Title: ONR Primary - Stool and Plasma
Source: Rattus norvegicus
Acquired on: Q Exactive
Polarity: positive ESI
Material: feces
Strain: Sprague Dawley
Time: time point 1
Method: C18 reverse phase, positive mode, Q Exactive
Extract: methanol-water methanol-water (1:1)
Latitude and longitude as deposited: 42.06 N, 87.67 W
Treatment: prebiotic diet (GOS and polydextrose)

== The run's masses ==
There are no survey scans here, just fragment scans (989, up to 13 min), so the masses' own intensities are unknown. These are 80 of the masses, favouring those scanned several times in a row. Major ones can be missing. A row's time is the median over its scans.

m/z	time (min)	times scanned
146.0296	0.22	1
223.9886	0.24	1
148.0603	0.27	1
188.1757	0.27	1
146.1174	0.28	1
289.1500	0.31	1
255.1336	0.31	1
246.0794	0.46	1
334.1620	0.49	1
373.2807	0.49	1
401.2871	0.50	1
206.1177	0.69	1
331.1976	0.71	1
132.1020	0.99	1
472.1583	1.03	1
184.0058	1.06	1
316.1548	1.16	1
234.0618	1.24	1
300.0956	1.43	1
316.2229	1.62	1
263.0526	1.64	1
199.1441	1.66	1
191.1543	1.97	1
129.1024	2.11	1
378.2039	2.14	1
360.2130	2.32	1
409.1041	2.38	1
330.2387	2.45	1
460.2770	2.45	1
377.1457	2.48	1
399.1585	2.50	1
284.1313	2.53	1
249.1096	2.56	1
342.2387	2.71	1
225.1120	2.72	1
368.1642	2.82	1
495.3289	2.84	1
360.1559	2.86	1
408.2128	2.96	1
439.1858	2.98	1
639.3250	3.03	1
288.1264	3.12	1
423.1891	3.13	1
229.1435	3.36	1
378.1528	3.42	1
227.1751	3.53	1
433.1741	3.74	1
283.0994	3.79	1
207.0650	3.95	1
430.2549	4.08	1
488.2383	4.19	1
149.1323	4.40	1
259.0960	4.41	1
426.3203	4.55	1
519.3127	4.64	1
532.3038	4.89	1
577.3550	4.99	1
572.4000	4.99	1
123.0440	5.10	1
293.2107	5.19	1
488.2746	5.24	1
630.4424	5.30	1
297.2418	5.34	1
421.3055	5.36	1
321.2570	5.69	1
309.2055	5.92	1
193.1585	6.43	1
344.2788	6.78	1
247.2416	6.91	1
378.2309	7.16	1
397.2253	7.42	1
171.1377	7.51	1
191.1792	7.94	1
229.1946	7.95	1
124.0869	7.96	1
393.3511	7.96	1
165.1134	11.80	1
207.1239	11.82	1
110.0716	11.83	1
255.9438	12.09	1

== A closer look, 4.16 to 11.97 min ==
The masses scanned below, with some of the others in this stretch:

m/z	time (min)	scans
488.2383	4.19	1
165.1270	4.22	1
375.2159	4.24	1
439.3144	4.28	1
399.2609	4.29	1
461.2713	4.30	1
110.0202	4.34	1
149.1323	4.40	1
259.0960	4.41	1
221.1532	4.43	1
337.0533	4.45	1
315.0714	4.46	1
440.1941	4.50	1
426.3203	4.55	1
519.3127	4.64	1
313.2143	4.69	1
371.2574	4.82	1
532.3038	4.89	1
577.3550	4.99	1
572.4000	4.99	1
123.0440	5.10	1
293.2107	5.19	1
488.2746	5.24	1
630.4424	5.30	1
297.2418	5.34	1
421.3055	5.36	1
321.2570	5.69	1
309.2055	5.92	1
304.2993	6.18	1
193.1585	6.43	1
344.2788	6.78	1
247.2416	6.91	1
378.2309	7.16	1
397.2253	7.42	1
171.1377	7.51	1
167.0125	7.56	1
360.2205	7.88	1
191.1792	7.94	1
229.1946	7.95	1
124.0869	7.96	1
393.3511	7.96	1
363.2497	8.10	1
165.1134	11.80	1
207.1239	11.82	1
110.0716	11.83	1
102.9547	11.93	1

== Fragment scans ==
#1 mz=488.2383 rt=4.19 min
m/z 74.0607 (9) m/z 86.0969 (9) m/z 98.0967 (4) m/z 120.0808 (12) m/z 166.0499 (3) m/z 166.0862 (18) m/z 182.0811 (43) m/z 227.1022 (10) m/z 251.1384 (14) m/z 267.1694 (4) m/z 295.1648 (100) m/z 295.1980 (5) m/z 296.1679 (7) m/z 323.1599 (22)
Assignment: By mass alone: 120.0808 C8H10N+, 86.0969 C5H12N+, 74.0607 C3H8NO+. Candidate ion formulas, none certain: C25H34N3O7+ 0.16. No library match.

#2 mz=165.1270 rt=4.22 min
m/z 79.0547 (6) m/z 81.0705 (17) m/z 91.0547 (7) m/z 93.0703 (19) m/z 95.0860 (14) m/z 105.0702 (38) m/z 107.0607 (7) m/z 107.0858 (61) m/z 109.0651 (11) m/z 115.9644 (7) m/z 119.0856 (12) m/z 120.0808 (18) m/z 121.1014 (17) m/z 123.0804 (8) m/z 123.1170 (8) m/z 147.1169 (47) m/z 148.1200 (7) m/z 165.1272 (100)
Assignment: Precursor loses H2O to 147.1169, C2H2O to 123.1170, C2H6O to 119.0856, C4H8 to 109.0651. Candidate ion formulas, none certain: C11H17O+ 0.96. Assuming C11H17O+: fragment formulas: 147.1169 C11H15+, 123.1170 C9H15+, 123.0804 C8H11O+, 121.1014 C9H13+, 119.0856 C9H11+, 109.0651 C7H9O+, 107.0858 C8H11+, 105.0702 C8H9+, 95.0860 C7H11+, 93.0703 C7H9+, 91.0547 C7H7+, 81.0705 C6H9+, 79.0547 C6H7+. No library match.

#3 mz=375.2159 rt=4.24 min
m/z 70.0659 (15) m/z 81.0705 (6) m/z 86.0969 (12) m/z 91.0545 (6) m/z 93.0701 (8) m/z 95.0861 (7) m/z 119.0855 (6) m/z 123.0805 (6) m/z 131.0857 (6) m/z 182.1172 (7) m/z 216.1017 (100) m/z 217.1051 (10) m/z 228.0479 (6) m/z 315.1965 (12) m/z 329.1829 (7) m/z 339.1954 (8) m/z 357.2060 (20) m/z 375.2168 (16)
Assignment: Precursor loses H2O to 357.2060, C2H4O2 to 315.1965. By mass alone: 131.0857 C10H11+, 119.0855 C9H11+, 95.0861 C7H11+, 93.0701 C7H9+, 91.0545 C7H7+, 86.0969 C5H12N+, 81.0705 C6H9+, 70.0659 C4H8N+. No formula scored well. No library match.

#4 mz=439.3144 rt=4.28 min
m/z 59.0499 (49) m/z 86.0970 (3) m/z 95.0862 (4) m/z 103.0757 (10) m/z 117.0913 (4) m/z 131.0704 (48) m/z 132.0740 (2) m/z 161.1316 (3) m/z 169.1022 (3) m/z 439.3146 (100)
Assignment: By mass alone: 169.1022 C13H13+, 131.0704 C6H11O3+, 117.0913 C6H13O2+, 103.0757 C5H11O2+, 95.0862 C7H11+, 86.0970 C5H12N+, 59.0499 C3H7O+. Candidate ion formulas, none certain: C24H43N2O5+ 0.26. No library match.

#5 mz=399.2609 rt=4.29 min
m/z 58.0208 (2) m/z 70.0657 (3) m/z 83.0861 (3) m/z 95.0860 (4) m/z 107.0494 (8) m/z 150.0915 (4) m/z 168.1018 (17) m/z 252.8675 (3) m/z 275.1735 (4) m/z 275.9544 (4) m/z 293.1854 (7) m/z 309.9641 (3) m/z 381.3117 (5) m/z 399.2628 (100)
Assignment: Ion C22H36N2NaO3+, likely [M+Na]+ of C22H36N2O3; structure open. This ion alone may not settle the call. (p = 0.87).
Peaks: 70.0657 = C4H8N+; 83.0861 = C6H11+; 95.0860 = C7H11+; 107.0494 = C7H7O+; 150.0915 = C9H12NO+; 168.1018 = C9H14NO2+; 275.1735 = C14H24N2NaO2+; 399.2628 = precursor

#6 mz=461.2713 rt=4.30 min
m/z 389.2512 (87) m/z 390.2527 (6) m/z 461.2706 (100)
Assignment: Ion C21H42NaO9+, likely [M+Na]+ of C21H42O9; structure open. This scan alone may not settle the call. (p = 0.91).
Peaks: 389.2512 = C18H38NaO7+ (C3H4O2 lost); 461.2706 = precursor
Ranked candidates for C21H42O9 [M+Na]+: CCCCCCOCCOCCOCCOCCOCCOCCOCCC(=O)O 35%; CC(O)COC(C)COC(C)COC(C)COC(C)COC(C)COCCC(=O)O 15%; other 50%

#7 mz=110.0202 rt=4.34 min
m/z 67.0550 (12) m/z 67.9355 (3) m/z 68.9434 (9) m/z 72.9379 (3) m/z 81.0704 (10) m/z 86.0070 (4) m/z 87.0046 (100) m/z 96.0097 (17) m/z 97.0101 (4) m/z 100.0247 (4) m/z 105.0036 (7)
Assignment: Reads as inorganic or metal-containing ion. This scan alone may not settle the call. (p = 0.90)

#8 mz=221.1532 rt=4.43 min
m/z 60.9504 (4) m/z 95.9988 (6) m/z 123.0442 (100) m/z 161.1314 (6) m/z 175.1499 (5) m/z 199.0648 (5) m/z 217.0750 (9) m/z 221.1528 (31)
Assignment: Ion C14H21O2+, likely [M+H]+ of C14H20O2; structure open. (p = 0.75).
Peaks: 123.0442 = C7H7O2+ (C7H14 lost); 221.1528 = precursor

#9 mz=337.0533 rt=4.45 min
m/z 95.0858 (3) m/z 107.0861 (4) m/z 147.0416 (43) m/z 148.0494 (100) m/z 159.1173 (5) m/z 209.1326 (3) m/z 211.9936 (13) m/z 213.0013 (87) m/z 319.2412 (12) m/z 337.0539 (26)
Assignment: Candidate ion formulas, none certain: C13H14NaO9+ 0.09. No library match.

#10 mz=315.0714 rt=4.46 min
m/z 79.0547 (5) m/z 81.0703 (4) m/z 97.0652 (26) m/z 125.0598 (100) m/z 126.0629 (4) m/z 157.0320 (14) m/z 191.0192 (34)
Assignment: By mass alone: 125.0598 C7H9O2+, 97.0652 C6H9O+, 79.0547 C6H7+. Candidate ion formulas, none certain: C14H19O4S2+ 0.33. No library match.

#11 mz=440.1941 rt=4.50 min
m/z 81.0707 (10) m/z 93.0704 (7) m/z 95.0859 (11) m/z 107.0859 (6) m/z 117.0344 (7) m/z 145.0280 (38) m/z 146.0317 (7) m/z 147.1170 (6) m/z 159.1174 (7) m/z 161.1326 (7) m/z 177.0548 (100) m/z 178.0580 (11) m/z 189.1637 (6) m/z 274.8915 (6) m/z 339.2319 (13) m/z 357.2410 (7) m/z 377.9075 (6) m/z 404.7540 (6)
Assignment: By mass alone: 161.1326 C12H17+, 159.1174 C12H15+, 147.1170 C11H15+, 107.0859 C8H11+, 95.0859 C7H11+, 93.0704 C7H9+, 81.0707 C6H9+. No formula scored well. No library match.

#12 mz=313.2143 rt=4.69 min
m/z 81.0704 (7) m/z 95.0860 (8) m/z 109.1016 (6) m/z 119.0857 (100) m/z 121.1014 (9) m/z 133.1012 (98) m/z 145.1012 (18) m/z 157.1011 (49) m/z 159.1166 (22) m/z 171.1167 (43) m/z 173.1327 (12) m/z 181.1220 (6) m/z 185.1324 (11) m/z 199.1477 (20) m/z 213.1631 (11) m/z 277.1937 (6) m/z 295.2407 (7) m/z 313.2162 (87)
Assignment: Best ion formula, uncertain: C21H29O2+. (p = 0.81).
Peaks: 81.0704 = C6H9+; 95.0860 = C7H11+; 109.1016 = C8H13+; 119.0857 = C9H11+; 121.1014 = C9H13+; 133.1012 = C10H13+; 145.1012 = C11H13+; 157.1011 = C12H13+; 159.1166 = C12H15+; 171.1167 = C13H15+; 173.1327 = C13H17+; 181.1220 = C11H17O2+; 185.1324 = C14H17+; 199.1477 = C15H19+; 213.1631 = C16H21+; 313.2162 = precursor

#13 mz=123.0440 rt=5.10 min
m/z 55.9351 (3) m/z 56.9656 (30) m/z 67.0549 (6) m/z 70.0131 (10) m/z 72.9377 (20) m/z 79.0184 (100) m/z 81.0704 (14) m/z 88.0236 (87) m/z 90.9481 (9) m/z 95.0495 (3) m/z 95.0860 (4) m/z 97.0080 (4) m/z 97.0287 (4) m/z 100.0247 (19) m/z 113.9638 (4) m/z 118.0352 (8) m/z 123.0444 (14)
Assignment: Ion C7H7O2+, likely [M+H]+ of C7H6O2; structure open. Much of the strong signal is not assigned to this ion.

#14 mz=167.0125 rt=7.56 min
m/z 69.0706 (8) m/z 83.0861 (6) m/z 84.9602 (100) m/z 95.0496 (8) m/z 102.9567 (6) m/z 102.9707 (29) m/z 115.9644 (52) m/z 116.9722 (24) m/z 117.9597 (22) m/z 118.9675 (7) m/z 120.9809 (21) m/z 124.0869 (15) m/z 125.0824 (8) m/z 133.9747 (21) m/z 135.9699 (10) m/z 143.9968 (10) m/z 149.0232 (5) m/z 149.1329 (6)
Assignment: Reads as inorganic or metal-containing ion. (p = 0.80)

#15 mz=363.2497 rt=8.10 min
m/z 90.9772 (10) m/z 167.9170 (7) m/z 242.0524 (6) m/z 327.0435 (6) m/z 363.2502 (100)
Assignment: Best ion formula, uncertain: C20H36NaO4+.

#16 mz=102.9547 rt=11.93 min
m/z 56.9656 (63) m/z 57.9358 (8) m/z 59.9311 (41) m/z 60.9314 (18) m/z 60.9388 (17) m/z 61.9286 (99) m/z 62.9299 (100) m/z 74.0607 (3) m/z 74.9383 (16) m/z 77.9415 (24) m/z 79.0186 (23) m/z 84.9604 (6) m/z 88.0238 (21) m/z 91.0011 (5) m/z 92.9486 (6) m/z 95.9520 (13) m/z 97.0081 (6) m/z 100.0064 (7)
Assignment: Reads as inorganic or metal-containing ion. (p = 0.80)

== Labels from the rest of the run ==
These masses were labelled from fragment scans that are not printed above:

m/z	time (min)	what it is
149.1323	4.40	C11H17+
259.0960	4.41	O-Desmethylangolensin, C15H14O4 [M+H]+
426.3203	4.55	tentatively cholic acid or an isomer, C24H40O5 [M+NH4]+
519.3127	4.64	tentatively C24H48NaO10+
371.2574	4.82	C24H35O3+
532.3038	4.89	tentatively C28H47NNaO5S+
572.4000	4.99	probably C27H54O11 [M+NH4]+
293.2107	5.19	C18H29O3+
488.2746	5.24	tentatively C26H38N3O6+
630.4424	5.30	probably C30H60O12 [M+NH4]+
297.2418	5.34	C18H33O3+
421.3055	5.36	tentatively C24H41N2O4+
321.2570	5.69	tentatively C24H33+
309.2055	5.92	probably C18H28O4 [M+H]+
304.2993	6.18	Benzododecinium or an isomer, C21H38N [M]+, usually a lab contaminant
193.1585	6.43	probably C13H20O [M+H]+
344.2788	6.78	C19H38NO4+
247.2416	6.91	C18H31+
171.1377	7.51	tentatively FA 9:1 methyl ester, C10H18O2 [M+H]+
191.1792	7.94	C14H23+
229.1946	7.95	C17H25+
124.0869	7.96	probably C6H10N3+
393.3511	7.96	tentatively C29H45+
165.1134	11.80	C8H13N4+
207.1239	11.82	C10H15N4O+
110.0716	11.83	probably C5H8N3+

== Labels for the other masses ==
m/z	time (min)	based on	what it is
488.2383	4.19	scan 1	unassigned
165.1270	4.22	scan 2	unassigned
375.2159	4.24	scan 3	unassigned
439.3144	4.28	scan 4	unassigned
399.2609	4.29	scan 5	probably C22H36N2O3 [M+Na]+
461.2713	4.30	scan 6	probably C21H42O9 [M+Na]+
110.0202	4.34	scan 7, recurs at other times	probably an inorganic or metal-containing ion (perhaps background, or a peak's tail)
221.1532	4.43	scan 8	probably C14H20O2 [M+H]+
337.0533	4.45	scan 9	unassigned
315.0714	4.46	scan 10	unassigned
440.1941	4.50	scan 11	unassigned
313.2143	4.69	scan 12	tentatively C21H29O2+
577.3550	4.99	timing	probably [M+Na]+ of the molecule that gives 572.4000 (C27H54O11)
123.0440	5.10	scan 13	probably C7H6O2 [M+H]+ (the spectrum may be mixed)
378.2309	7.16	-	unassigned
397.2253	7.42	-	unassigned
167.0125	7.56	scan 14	probably an inorganic or metal-containing ion
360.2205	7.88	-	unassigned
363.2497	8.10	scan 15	tentatively C20H36NaO4+
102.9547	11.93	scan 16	probably an inorganic or metal-containing ion

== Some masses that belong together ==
- At 4.99 min, 2 masses probably come from one molecule, C27H54O11: 572.4000 [M+NH4]+ and 577.3550 [M+Na]+.